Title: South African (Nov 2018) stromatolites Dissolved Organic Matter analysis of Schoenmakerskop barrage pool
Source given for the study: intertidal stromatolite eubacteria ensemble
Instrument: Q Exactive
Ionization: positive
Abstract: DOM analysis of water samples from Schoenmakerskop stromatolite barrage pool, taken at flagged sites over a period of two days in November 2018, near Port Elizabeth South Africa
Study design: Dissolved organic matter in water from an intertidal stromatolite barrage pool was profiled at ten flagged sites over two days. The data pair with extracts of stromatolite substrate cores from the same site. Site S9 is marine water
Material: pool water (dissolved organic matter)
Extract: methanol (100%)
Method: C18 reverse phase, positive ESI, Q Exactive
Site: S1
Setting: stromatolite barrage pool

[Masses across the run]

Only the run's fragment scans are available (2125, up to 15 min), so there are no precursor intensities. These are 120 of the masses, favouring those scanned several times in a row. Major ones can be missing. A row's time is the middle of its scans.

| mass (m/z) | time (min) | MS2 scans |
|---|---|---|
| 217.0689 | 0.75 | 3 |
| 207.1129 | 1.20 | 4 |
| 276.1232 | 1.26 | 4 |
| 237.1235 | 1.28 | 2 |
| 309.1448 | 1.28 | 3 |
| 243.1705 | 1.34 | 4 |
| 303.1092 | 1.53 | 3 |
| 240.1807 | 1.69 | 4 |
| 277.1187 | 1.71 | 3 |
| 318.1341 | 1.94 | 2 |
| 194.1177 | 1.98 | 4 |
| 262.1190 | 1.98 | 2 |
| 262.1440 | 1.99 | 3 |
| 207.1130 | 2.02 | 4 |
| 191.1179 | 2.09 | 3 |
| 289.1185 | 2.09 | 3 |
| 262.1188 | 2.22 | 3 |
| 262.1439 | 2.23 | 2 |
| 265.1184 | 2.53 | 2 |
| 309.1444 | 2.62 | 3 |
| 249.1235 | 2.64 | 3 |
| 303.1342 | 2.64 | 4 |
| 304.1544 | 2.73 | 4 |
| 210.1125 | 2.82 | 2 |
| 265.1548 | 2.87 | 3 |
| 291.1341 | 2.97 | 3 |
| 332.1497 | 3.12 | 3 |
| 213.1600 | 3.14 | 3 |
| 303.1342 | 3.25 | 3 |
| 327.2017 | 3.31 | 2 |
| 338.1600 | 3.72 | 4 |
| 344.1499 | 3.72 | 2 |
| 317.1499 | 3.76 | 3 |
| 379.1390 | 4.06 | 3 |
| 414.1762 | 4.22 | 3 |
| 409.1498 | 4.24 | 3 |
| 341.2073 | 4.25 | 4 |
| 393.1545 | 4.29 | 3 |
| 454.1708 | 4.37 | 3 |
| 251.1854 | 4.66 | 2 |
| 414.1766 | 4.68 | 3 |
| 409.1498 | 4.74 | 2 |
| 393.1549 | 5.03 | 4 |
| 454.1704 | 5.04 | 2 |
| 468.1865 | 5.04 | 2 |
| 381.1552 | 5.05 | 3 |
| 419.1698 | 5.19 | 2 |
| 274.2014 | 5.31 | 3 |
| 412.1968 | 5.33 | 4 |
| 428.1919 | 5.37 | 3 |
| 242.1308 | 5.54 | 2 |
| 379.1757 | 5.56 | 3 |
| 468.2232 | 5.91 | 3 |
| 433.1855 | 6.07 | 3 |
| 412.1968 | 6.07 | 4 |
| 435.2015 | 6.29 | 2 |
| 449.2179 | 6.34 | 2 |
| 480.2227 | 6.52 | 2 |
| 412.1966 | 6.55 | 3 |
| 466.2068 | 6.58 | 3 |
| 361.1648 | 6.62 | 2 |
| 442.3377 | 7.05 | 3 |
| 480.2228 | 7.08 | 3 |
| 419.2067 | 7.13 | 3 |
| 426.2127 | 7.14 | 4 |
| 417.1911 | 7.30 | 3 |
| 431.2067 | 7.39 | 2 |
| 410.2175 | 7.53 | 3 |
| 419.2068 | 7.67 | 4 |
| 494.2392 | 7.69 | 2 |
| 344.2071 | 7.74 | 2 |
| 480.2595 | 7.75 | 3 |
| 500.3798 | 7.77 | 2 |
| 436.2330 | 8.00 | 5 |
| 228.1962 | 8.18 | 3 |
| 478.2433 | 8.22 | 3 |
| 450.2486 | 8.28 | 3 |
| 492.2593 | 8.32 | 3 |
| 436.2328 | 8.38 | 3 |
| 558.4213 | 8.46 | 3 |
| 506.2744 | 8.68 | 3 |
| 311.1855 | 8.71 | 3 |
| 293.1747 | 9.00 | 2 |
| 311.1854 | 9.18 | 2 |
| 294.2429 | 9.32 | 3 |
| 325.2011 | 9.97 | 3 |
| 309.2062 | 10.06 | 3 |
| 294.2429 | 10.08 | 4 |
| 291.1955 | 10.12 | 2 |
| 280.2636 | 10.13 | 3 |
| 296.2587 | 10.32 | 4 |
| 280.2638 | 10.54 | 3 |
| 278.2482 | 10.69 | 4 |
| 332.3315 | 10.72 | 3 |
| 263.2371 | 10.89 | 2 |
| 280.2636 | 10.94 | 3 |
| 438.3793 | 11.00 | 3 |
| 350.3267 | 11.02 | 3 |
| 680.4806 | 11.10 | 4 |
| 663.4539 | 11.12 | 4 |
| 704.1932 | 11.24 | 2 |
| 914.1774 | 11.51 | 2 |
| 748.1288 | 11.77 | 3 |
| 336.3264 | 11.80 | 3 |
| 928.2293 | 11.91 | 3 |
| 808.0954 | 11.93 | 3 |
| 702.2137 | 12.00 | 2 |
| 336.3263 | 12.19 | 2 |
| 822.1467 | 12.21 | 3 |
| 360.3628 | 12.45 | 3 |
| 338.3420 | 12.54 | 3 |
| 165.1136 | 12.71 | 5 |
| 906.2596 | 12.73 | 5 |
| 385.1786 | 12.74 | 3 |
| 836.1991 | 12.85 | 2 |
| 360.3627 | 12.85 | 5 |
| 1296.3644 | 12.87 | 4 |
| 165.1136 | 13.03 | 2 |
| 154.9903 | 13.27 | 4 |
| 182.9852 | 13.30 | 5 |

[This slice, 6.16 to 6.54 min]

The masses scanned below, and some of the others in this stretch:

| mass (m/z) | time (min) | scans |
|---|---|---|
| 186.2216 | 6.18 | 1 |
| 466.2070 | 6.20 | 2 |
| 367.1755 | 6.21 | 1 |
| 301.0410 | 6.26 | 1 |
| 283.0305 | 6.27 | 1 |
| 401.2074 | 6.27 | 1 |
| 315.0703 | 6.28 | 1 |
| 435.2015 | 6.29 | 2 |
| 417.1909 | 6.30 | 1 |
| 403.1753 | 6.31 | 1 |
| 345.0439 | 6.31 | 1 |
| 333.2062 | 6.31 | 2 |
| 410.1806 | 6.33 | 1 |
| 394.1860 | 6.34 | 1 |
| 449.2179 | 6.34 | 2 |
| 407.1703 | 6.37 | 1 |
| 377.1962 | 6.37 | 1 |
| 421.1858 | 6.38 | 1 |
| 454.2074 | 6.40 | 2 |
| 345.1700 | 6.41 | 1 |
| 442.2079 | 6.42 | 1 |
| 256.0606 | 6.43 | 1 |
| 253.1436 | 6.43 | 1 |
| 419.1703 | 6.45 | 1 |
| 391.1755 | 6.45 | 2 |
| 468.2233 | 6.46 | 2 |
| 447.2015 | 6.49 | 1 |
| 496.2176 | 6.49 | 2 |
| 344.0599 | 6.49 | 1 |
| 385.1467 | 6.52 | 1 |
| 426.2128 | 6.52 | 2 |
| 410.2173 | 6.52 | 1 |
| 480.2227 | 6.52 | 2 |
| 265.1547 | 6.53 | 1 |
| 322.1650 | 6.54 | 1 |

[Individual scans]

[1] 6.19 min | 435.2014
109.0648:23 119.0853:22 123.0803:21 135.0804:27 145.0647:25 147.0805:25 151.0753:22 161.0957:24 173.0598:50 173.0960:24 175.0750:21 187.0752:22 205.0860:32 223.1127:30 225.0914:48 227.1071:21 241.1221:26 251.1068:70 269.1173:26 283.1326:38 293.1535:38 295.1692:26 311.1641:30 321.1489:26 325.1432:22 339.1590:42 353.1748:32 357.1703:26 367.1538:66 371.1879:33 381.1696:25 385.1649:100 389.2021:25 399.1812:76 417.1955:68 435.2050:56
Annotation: Precursor loses 3 H2O to 381.1696. Tentative formulas, best first: C23H31O8+ 0.63. If right, neutral C23H30O8, [M+H]+. If C23H31O8+: fragments: 399.1812 C23H27O6+, 385.1649 C22H25O6+, 381.1696 C23H25O5+, 367.1538 C22H23O5+, 357.1703 C21H25O5+, 353.1748 C22H25O4+, 339.1590 C21H23O4+, 325.1432 C20H21O4+, 321.1489 C21H21O3+, 311.1641 C20H23O3+, 295.1692 C20H23O2+, 293.1535 C20H21O2+, 283.1326 C18H19O3+, 269.1173 C17H17O3+, 241.1221 C16H17O2+, 227.1071 C15H15O2+, 225.0914 C15H13O2+, 205.0860 C12H13O3+, 187.0752 C12H11O2+, 175.0750 C11H11O2+, 173.0960 C12H13O+, 173.0598 C11H9O2+, 161.0957 C11H13O+, 151.0753 C9H11O2+, 147.0805 C10H11O+, 145.0647 C10H9O+, 135.0804 C9H11O+, 123.0803 C8H11O+, 119.0853 C9H11+, 109.0648 C7H9O+. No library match.

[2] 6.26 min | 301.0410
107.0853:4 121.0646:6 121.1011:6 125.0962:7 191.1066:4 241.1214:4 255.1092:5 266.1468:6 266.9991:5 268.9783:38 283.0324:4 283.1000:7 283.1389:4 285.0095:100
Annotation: Reads as siloxane background ion.

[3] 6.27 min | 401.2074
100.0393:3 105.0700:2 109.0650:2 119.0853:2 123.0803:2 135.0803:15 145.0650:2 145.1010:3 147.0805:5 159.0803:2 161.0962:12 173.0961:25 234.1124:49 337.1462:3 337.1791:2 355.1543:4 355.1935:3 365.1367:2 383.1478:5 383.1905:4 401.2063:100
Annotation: Best ion formula, uncertain: C22H29N2O5+.
Assigned peaks: m/z 100.0393 C4H6NO2+; m/z 105.0700 C8H9+; m/z 109.0650 C7H9O+; m/z 119.0853 C9H11+; m/z 123.0803 C8H11O+; m/z 135.0803 C9H11O+; m/z 145.0650 C10H9O+; m/z 145.1010 C11H13+; m/z 147.0805 C10H11O+; m/z 159.0803 C11H11O+; m/z 161.0962 C11H13O+; m/z 173.0961 C12H13O+; m/z 234.1124 C13H16NO3+; m/z 355.1543 C21H23O5+; m/z 401.2063 precursor

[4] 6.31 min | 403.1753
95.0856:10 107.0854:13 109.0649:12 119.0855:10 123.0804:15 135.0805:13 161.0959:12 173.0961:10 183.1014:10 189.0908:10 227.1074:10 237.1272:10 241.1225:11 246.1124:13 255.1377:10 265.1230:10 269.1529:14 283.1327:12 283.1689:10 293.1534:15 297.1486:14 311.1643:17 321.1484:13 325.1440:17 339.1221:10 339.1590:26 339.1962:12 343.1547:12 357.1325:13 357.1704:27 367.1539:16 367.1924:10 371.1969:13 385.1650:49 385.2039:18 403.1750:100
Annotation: The ion is C22H27O7+. This scan alone may not settle the call.
Assigned peaks: m/z 95.0856 C7H11+; m/z 107.0854 C8H11+; m/z 109.0649 C7H9O+; m/z 119.0855 C9H11+; m/z 123.0804 C8H11O+; m/z 135.0805 C9H11O+; m/z 161.0959 C11H13O+; m/z 173.0961 C12H13O+; m/z 183.1014 C10H15O3+; m/z 189.0908 C12H13O2+; m/z 227.1074 C15H15O2+; m/z 237.1272 C17H17O+; m/z 241.1225 C16H17O2+; m/z 255.1377 C17H19O2+; m/z 265.1230 C18H17O2+; m/z 269.1529 C18H21O2+; m/z 283.1327 C18H19O3+; m/z 283.1689 C19H23O2+; m/z 293.1534 C20H21O2+; m/z 297.1486 C19H21O3+; m/z 311.1643 C20H23O3+; m/z 321.1484 C21H21O3+; m/z 325.1440 C20H21O4+; m/z 339.1221 C20H19O5+; m/z 339.1590 C21H23O4+; m/z 343.1547 C20H23O5+; m/z 357.1325 C20H21O6+; m/z 357.1704 C21H25O5+; m/z 367.1539 C22H23O5+; m/z 385.1650 C22H25O6+; m/z 403.1750 precursor

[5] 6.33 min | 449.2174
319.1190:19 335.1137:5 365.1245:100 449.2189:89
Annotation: Best ion formula, uncertain: C24H33O8+. This scan alone may not settle the call.

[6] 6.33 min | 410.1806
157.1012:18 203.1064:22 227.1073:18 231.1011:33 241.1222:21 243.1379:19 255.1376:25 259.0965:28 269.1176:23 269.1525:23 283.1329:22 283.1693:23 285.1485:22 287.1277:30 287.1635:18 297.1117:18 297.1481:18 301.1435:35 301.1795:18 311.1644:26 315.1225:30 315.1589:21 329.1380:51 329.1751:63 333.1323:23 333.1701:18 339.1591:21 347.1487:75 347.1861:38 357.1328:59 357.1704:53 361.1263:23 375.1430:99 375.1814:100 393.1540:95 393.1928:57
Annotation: C20H28NO8+; most likely C20H24O8 as [M+NH4]+. No structure assigned.
Assigned peaks: m/z 157.1012 C12H13+; m/z 203.1064 C13H15O2+; m/z 227.1073 C15H15O2+; m/z 231.1011 C14H15O3+; m/z 241.1222 C16H17O2+; m/z 243.1379 C16H19O2+; m/z 255.1376 C17H19O2+; m/z 259.0965 C15H15O4+; m/z 269.1176 C17H17O3+; m/z 283.1329 C18H19O3+; m/z 283.1693 C19H23O2+; m/z 285.1485 C18H21O3+; m/z 287.1277 C17H19O4+; m/z 287.1635 C18H23O3+; m/z 297.1117 C18H17O4+; m/z 297.1481 C19H21O3+; m/z 301.1435 C18H21O4+; m/z 301.1795 C19H25O3+; m/z 315.1225 C18H19O5+; m/z 315.1589 C19H23O4+; m/z 329.1380 C19H21O5+; m/z 333.1323 C18H21O6+; m/z 333.1701 C19H25O5+; m/z 347.1487 C19H23O6+; m/z 357.1328 C20H21O6+; m/z 375.1430 C20H23O7+; m/z 393.1540 C20H25O8+

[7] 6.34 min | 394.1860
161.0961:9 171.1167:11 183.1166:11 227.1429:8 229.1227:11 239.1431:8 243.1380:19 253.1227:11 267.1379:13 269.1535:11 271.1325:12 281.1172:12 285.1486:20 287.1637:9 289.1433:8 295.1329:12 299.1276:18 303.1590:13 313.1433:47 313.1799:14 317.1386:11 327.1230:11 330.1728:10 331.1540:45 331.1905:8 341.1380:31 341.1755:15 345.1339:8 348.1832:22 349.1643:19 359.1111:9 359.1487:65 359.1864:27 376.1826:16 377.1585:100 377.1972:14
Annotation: The ion is C20H28NO7+.
Assigned peaks: m/z 161.0961 C11H13O+; m/z 171.1167 C13H15+; m/z 183.1166 C14H15+; m/z 227.1429 C16H19O+; m/z 229.1227 C15H17O2+; m/z 239.1431 C17H19O+; m/z 243.1380 C16H19O2+; m/z 253.1227 C17H17O2+; m/z 267.1379 C18H19O2+; m/z 269.1535 C18H21O2+; m/z 271.1325 C17H19O3+; m/z 281.1172 C18H17O3+; m/z 285.1486 C18H21O3+; m/z 287.1637 C18H23O3+; m/z 289.1433 C17H21O4+; m/z 295.1329 C19H19O3+; m/z 299.1276 C18H19O4+; m/z 303.1590 C18H23O4+; m/z 313.1433 C19H21O4+; m/z 317.1386 C18H21O5+; m/z 327.1230 C19H19O5+; m/z 331.1540 C19H23O5+; m/z 341.1380 C20H21O5+; m/z 345.1339 C19H21O6+; m/z 349.1643 C19H25O6+; m/z 359.1487 C20H23O6+; m/z 377.1585 C20H25O7+

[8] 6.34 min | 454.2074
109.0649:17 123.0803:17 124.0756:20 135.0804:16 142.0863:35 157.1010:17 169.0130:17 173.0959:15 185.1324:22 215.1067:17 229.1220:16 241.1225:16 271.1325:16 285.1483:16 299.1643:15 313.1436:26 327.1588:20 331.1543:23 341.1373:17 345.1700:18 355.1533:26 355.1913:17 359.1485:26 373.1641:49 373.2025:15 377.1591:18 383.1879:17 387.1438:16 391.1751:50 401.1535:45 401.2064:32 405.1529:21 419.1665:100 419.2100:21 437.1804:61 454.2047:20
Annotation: The ion is C22H32NO9+.
Assigned peaks: m/z 109.0649 C7H9O+; m/z 123.0803 C8H11O+; m/z 135.0804 C9H11O+; m/z 157.1010 C12H13+; m/z 169.0130 C7H5O5+; m/z 173.0959 C12H13O+; m/z 185.1324 C14H17+; m/z 215.1067 C14H15O2+; m/z 229.1220 C15H17O2+; m/z 241.1225 C16H17O2+; m/z 271.1325 C17H19O3+; m/z 285.1483 C18H21O3+; m/z 299.1643 C19H23O3+; m/z 313.1436 C19H21O4+; m/z 327.1588 C20H23O4+; m/z 331.1543 C19H23O5+; m/z 341.1373 C20H21O5+; m/z 345.1700 C20H25O5+; m/z 355.1533 C21H23O5+; m/z 359.1485 C20H23O6+; m/z 373.1641 C21H25O6+; m/z 377.1591 C20H25O7+; m/z 387.1438 C21H23O7+; m/z 391.1751 C21H27O7+; m/z 437.1804 C22H29O9+; m/z 454.2047 precursor

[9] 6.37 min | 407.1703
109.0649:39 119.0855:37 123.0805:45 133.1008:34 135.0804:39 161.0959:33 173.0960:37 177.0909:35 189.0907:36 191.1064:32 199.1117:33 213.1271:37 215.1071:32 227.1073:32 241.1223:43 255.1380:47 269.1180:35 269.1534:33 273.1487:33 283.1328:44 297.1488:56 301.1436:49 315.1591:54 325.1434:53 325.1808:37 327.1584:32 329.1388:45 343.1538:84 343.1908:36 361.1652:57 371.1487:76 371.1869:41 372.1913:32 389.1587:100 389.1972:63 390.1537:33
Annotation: The ion is C21H27O8+. This scan alone may not settle the call.
Assigned peaks: m/z 109.0649 C7H9O+; m/z 119.0855 C9H11+; m/z 123.0805 C8H11O+; m/z 133.1008 C10H13+; m/z 135.0804 C9H11O+; m/z 161.0959 C11H13O+; m/z 173.0960 C12H13O+; m/z 177.0909 C11H13O2+; m/z 189.0907 C12H13O2+; m/z 191.1064 C12H15O2+; m/z 199.1117 C14H15O+; m/z 213.1271 C15H17O+; m/z 215.1071 C14H15O2+; m/z 227.1073 C15H15O2+; m/z 241.1223 C16H17O2+; m/z 255.1380 C17H19O2+; m/z 269.1180 C17H17O3+; m/z 269.1534 C18H21O2+; m/z 273.1487 C17H21O3+; m/z 283.1328 C18H19O3+; m/z 297.1488 C19H21O3+; m/z 301.1436 C18H21O4+; m/z 315.1591 C19H23O4+; m/z 325.1434 C20H21O4+; m/z 327.1584 C20H23O4+; m/z 329.1388 C19H21O5+; m/z 343.1538 C20H23O5+; m/z 361.1652 C20H25O6+; m/z 371.1487 C21H23O6+; m/z 389.1587 C21H25O7+

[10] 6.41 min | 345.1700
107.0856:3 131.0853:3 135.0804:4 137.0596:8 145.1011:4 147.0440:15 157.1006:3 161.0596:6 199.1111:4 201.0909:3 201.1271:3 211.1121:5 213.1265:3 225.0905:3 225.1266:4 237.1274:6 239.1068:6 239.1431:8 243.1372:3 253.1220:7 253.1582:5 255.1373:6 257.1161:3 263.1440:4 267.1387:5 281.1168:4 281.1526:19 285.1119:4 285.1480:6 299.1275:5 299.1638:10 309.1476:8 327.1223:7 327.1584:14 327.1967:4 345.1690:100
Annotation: The ion is C20H25O5+.
Assigned peaks: m/z 107.0856 C8H11+; m/z 131.0853 C10H11+; m/z 135.0804 C9H11O+; m/z 137.0596 C8H9O2+; m/z 145.1011 C11H13+; m/z 147.0440 C9H7O2+; m/z 157.1006 C12H13+; m/z 161.0596 C10H9O2+; m/z 199.1111 C14H15O+; m/z 201.0909 C13H13O2+; m/z 201.1271 C14H17O+; m/z 211.1121 C15H15O+; m/z 213.1265 C15H17O+; m/z 225.0905 C15H13O2+; m/z 225.1266 C16H17O+; m/z 237.1274 C17H17O+; m/z 239.1068 C16H15O2+; m/z 239.1431 C17H19O+; m/z 243.1372 C16H19O2+; m/z 253.1220 C17H17O2+; m/z 253.1582 C18H21O+; m/z 255.1373 C17H19O2+; m/z 263.1440 C19H19O+; m/z 267.1387 C18H19O2+; m/z 281.1168 C18H17O3+; m/z 285.1119 C17H17O4+; m/z 285.1480 C18H21O3+; m/z 299.1275 C18H19O4+; m/z 299.1638 C19H23O3+; m/z 309.1476 C20H21O3+; m/z 327.1584 C20H23O4+; m/z 345.1690 precursor

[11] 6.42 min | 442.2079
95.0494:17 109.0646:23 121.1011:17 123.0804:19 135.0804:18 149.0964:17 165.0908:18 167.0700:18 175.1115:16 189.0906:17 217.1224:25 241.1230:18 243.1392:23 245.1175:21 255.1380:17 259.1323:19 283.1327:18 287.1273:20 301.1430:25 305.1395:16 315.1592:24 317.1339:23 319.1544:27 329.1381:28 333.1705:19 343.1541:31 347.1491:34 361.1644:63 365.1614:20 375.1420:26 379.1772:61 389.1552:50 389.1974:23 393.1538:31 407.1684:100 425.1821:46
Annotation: C21H32NO9+; most likely C21H28O9 as [M+NH4]+. No structure assigned.
Assigned peaks: m/z 95.0494 C6H7O+; m/z 109.0646 C7H9O+; m/z 121.1011 C9H13+; m/z 123.0804 C8H11O+; m/z 135.0804 C9H11O+; m/z 149.0964 C10H13O+; m/z 165.0908 C10H13O2+; m/z 167.0700 C9H11O3+; m/z 175.1115 C12H15O+; m/z 189.0906 C12H13O2+; m/z 217.1224 C14H17O2+; m/z 241.1230 C16H17O2+; m/z 245.1175 C15H17O3+; m/z 259.1323 C16H19O3+; m/z 283.1327 C18H19O3+; m/z 301.1430 C18H21O4+; m/z 315.1592 C19H23O4+; m/z 319.1544 C18H23O5+; m/z 329.1381 C19H21O5+; m/z 333.1705 C19H25O5+; m/z 343.1541 C20H23O5+; m/z 347.1491 C19H23O6+; m/z 361.1644 C20H25O6+; m/z 393.1538 C20H25O8+

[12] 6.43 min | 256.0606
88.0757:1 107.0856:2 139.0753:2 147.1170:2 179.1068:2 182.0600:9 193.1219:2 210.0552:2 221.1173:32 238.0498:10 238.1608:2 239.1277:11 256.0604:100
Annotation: C14H10NO4+; most likely C14H9NO4 as [M+H]+. No structure assigned.

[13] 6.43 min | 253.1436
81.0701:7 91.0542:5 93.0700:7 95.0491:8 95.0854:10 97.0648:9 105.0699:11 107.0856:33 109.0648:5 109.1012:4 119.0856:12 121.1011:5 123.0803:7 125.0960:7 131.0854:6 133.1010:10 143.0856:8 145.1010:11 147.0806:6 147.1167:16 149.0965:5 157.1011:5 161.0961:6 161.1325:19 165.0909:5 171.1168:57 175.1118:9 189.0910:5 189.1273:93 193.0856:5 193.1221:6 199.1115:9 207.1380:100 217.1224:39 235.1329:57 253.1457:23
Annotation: The ion is C14H21O4+.
Assigned peaks: m/z 81.0701 C6H9+; m/z 91.0542 C7H7+; m/z 93.0700 C7H9+; m/z 95.0491 C6H7O+; m/z 95.0854 C7H11+; m/z 97.0648 C6H9O+; m/z 105.0699 C8H9+; m/z 107.0856 C8H11+; m/z 109.0648 C7H9O+; m/z 109.1012 C8H13+; m/z 119.0856 C9H11+; m/z 121.1011 C9H13+; m/z 123.0803 C8H11O+; m/z 125.0960 C8H13O+; m/z 131.0854 C10H11+; m/z 133.1010 C10H13+; m/z 143.0856 C11H11+; m/z 145.1010 C11H13+; m/z 147.0806 C10H11O+; m/z 147.1167 C11H15+; m/z 149.0965 C10H13O+; m/z 157.1011 C12H13+; m/z 161.0961 C11H13O+; m/z 161.1325 C12H17+; m/z 165.0909 C10H13O2+; m/z 171.1168 C13H15+; m/z 175.1118 C12H15O+; m/z 189.0910 C12H13O2+; m/z 189.1273 C13H17O+; m/z 193.0856 C11H13O3+; m/z 193.1221 C12H17O2+; m/z 199.1115 C14H15O+; m/z 207.1380 C13H19O2+; m/z 217.1224 C14H17O2+; m/z 235.1329 C14H19O3+; m/z 253.1457 precursor

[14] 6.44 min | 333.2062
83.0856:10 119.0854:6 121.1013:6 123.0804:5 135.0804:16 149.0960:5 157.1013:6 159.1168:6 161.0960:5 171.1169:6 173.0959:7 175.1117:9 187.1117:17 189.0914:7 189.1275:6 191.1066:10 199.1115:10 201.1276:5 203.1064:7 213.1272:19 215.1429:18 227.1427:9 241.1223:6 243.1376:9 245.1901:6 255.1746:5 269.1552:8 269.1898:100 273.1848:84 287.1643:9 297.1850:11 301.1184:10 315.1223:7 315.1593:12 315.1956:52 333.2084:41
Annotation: The ion is C20H29O4+.
Assigned peaks: m/z 83.0856 C6H11+; m/z 119.0854 C9H11+; m/z 121.1013 C9H13+; m/z 123.0804 C8H11O+; m/z 135.0804 C9H11O+; m/z 149.0960 C10H13O+; m/z 157.1013 C12H13+; m/z 159.1168 C12H15+; m/z 161.0960 C11H13O+; m/z 171.1169 C13H15+; m/z 173.0959 C12H13O+; m/z 175.1117 C12H15O+; m/z 187.1117 C13H15O+; m/z 189.0914 C12H13O2+; m/z 189.1275 C13H17O+; m/z 191.1066 C12H15O2+; m/z 199.1115 C14H15O+; m/z 201.1276 C14H17O+; m/z 203.1064 C13H15O2+; m/z 213.1272 C15H17O+; m/z 215.1429 C15H19O+; m/z 227.1427 C16H19O+; m/z 243.1376 C16H19O2+; m/z 245.1901 C17H25O+; m/z 255.1746 C18H23O+; m/z 269.1898 C19H25O+; m/z 273.1848 C18H25O2+; m/z 287.1643 C18H23O3+; m/z 297.1850 C20H25O2+; m/z 315.1956 C20H27O3+; m/z 333.2084 precursor

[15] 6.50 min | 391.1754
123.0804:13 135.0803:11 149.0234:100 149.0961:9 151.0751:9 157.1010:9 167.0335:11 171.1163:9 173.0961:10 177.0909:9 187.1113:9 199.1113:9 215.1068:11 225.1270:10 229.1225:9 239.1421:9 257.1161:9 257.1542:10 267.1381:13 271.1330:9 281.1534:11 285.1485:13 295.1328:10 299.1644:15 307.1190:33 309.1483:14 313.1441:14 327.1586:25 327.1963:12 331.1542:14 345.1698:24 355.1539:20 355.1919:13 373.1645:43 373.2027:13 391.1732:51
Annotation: C21H27O7+; most likely C21H26O7 as [M+H]+. No structure assigned.
Assigned peaks: m/z 123.0804 C8H11O+; m/z 135.0803 C9H11O+; m/z 149.0234 C8H5O3+; m/z 149.0961 C10H13O+; m/z 151.0751 C9H11O2+; m/z 157.1010 C12H13+; m/z 167.0335 C8H7O4+; m/z 171.1163 C13H15+; m/z 173.0961 C12H13O+; m/z 177.0909 C11H13O2+; m/z 187.1113 C13H15O+; m/z 199.1113 C14H15O+; m/z 215.1068 C14H15O2+; m/z 225.1270 C16H17O+; m/z 229.1225 C15H17O2+; m/z 239.1421 C17H19O+; m/z 257.1542 C17H21O2+; m/z 267.1381 C18H19O2+; m/z 271.1330 C17H19O3+; m/z 281.1534 C19H21O2+; m/z 285.1485 C18H21O3+; m/z 295.1328 C19H19O3+; m/z 299.1644 C19H23O3+; m/z 309.1483 C20H21O3+; m/z 313.1441 C19H21O4+; m/z 327.1586 C20H23O4+; m/z 331.1542 C19H23O5+; m/z 345.1698 C20H25O5+; m/z 355.1539 C21H23O5+; m/z 373.1645 C21H25O6+; m/z 391.1732 precursor
Possible structures for C21H26O7 [M+H]+ (probability): Salvinorin B, COC(=O)C1CC(O)C(=O)C2C1(C)CCC1C(=O)OC(c3ccoc3)CC12C, p=0.12; C=C1CC23CC1(O)CCC2C12C=COC(O1)C(C)(C(=O)OC)C2C3C(=O)OC, p=0.10; CCOC(=O)C1CC(O)CC2C1C1CC3(OC(c4ccoc4)CC23C)C(=O)O1, p=0.06; none of these, p=0.72

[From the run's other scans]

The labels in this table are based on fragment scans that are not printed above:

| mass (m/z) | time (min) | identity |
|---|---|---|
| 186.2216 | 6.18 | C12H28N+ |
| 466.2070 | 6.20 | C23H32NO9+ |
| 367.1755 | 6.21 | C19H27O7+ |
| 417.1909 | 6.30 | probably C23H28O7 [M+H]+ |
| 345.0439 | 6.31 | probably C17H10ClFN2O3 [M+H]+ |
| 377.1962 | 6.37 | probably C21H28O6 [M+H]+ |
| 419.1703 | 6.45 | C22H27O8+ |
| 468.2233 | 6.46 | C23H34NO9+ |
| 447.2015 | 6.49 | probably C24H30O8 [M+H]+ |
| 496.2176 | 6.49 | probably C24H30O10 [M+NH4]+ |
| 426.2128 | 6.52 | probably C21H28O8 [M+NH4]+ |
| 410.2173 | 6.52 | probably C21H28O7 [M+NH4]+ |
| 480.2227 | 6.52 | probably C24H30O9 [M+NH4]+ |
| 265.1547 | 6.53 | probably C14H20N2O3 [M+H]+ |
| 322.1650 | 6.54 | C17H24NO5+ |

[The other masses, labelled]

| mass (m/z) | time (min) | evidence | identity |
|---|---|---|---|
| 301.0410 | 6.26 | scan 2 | probably a siloxane background ion |
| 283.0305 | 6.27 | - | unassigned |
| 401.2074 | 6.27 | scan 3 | tentatively C22H29N2O5+ |
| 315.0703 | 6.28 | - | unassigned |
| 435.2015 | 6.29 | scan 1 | unassigned |
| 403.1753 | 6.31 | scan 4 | probably C22H27O7+ |
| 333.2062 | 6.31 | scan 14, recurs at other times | C20H29O4+ (perhaps background, or a peak's tail) |
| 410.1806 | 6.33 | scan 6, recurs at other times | probably C20H24O8 [M+NH4]+ (perhaps background, or a peak's tail) |
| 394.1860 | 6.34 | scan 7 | C20H28NO7+ |
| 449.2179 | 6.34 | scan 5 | tentatively C24H33O8+ |
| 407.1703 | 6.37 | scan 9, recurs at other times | probably C21H27O8+ (perhaps background, or a peak's tail) |
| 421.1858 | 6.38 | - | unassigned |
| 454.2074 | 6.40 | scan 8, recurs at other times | C22H32NO9+ (perhaps background, or a peak's tail) |
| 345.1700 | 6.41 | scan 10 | C20H25O5+ |
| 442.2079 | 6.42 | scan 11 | probably C21H28O9 [M+NH4]+ |
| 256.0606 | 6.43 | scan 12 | probably C14H9NO4 [M+H]+ |
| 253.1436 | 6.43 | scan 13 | C14H21O4+ |
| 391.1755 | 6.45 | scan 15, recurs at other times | probably C21H26O7 [M+H]+ (perhaps background, or a peak's tail) |
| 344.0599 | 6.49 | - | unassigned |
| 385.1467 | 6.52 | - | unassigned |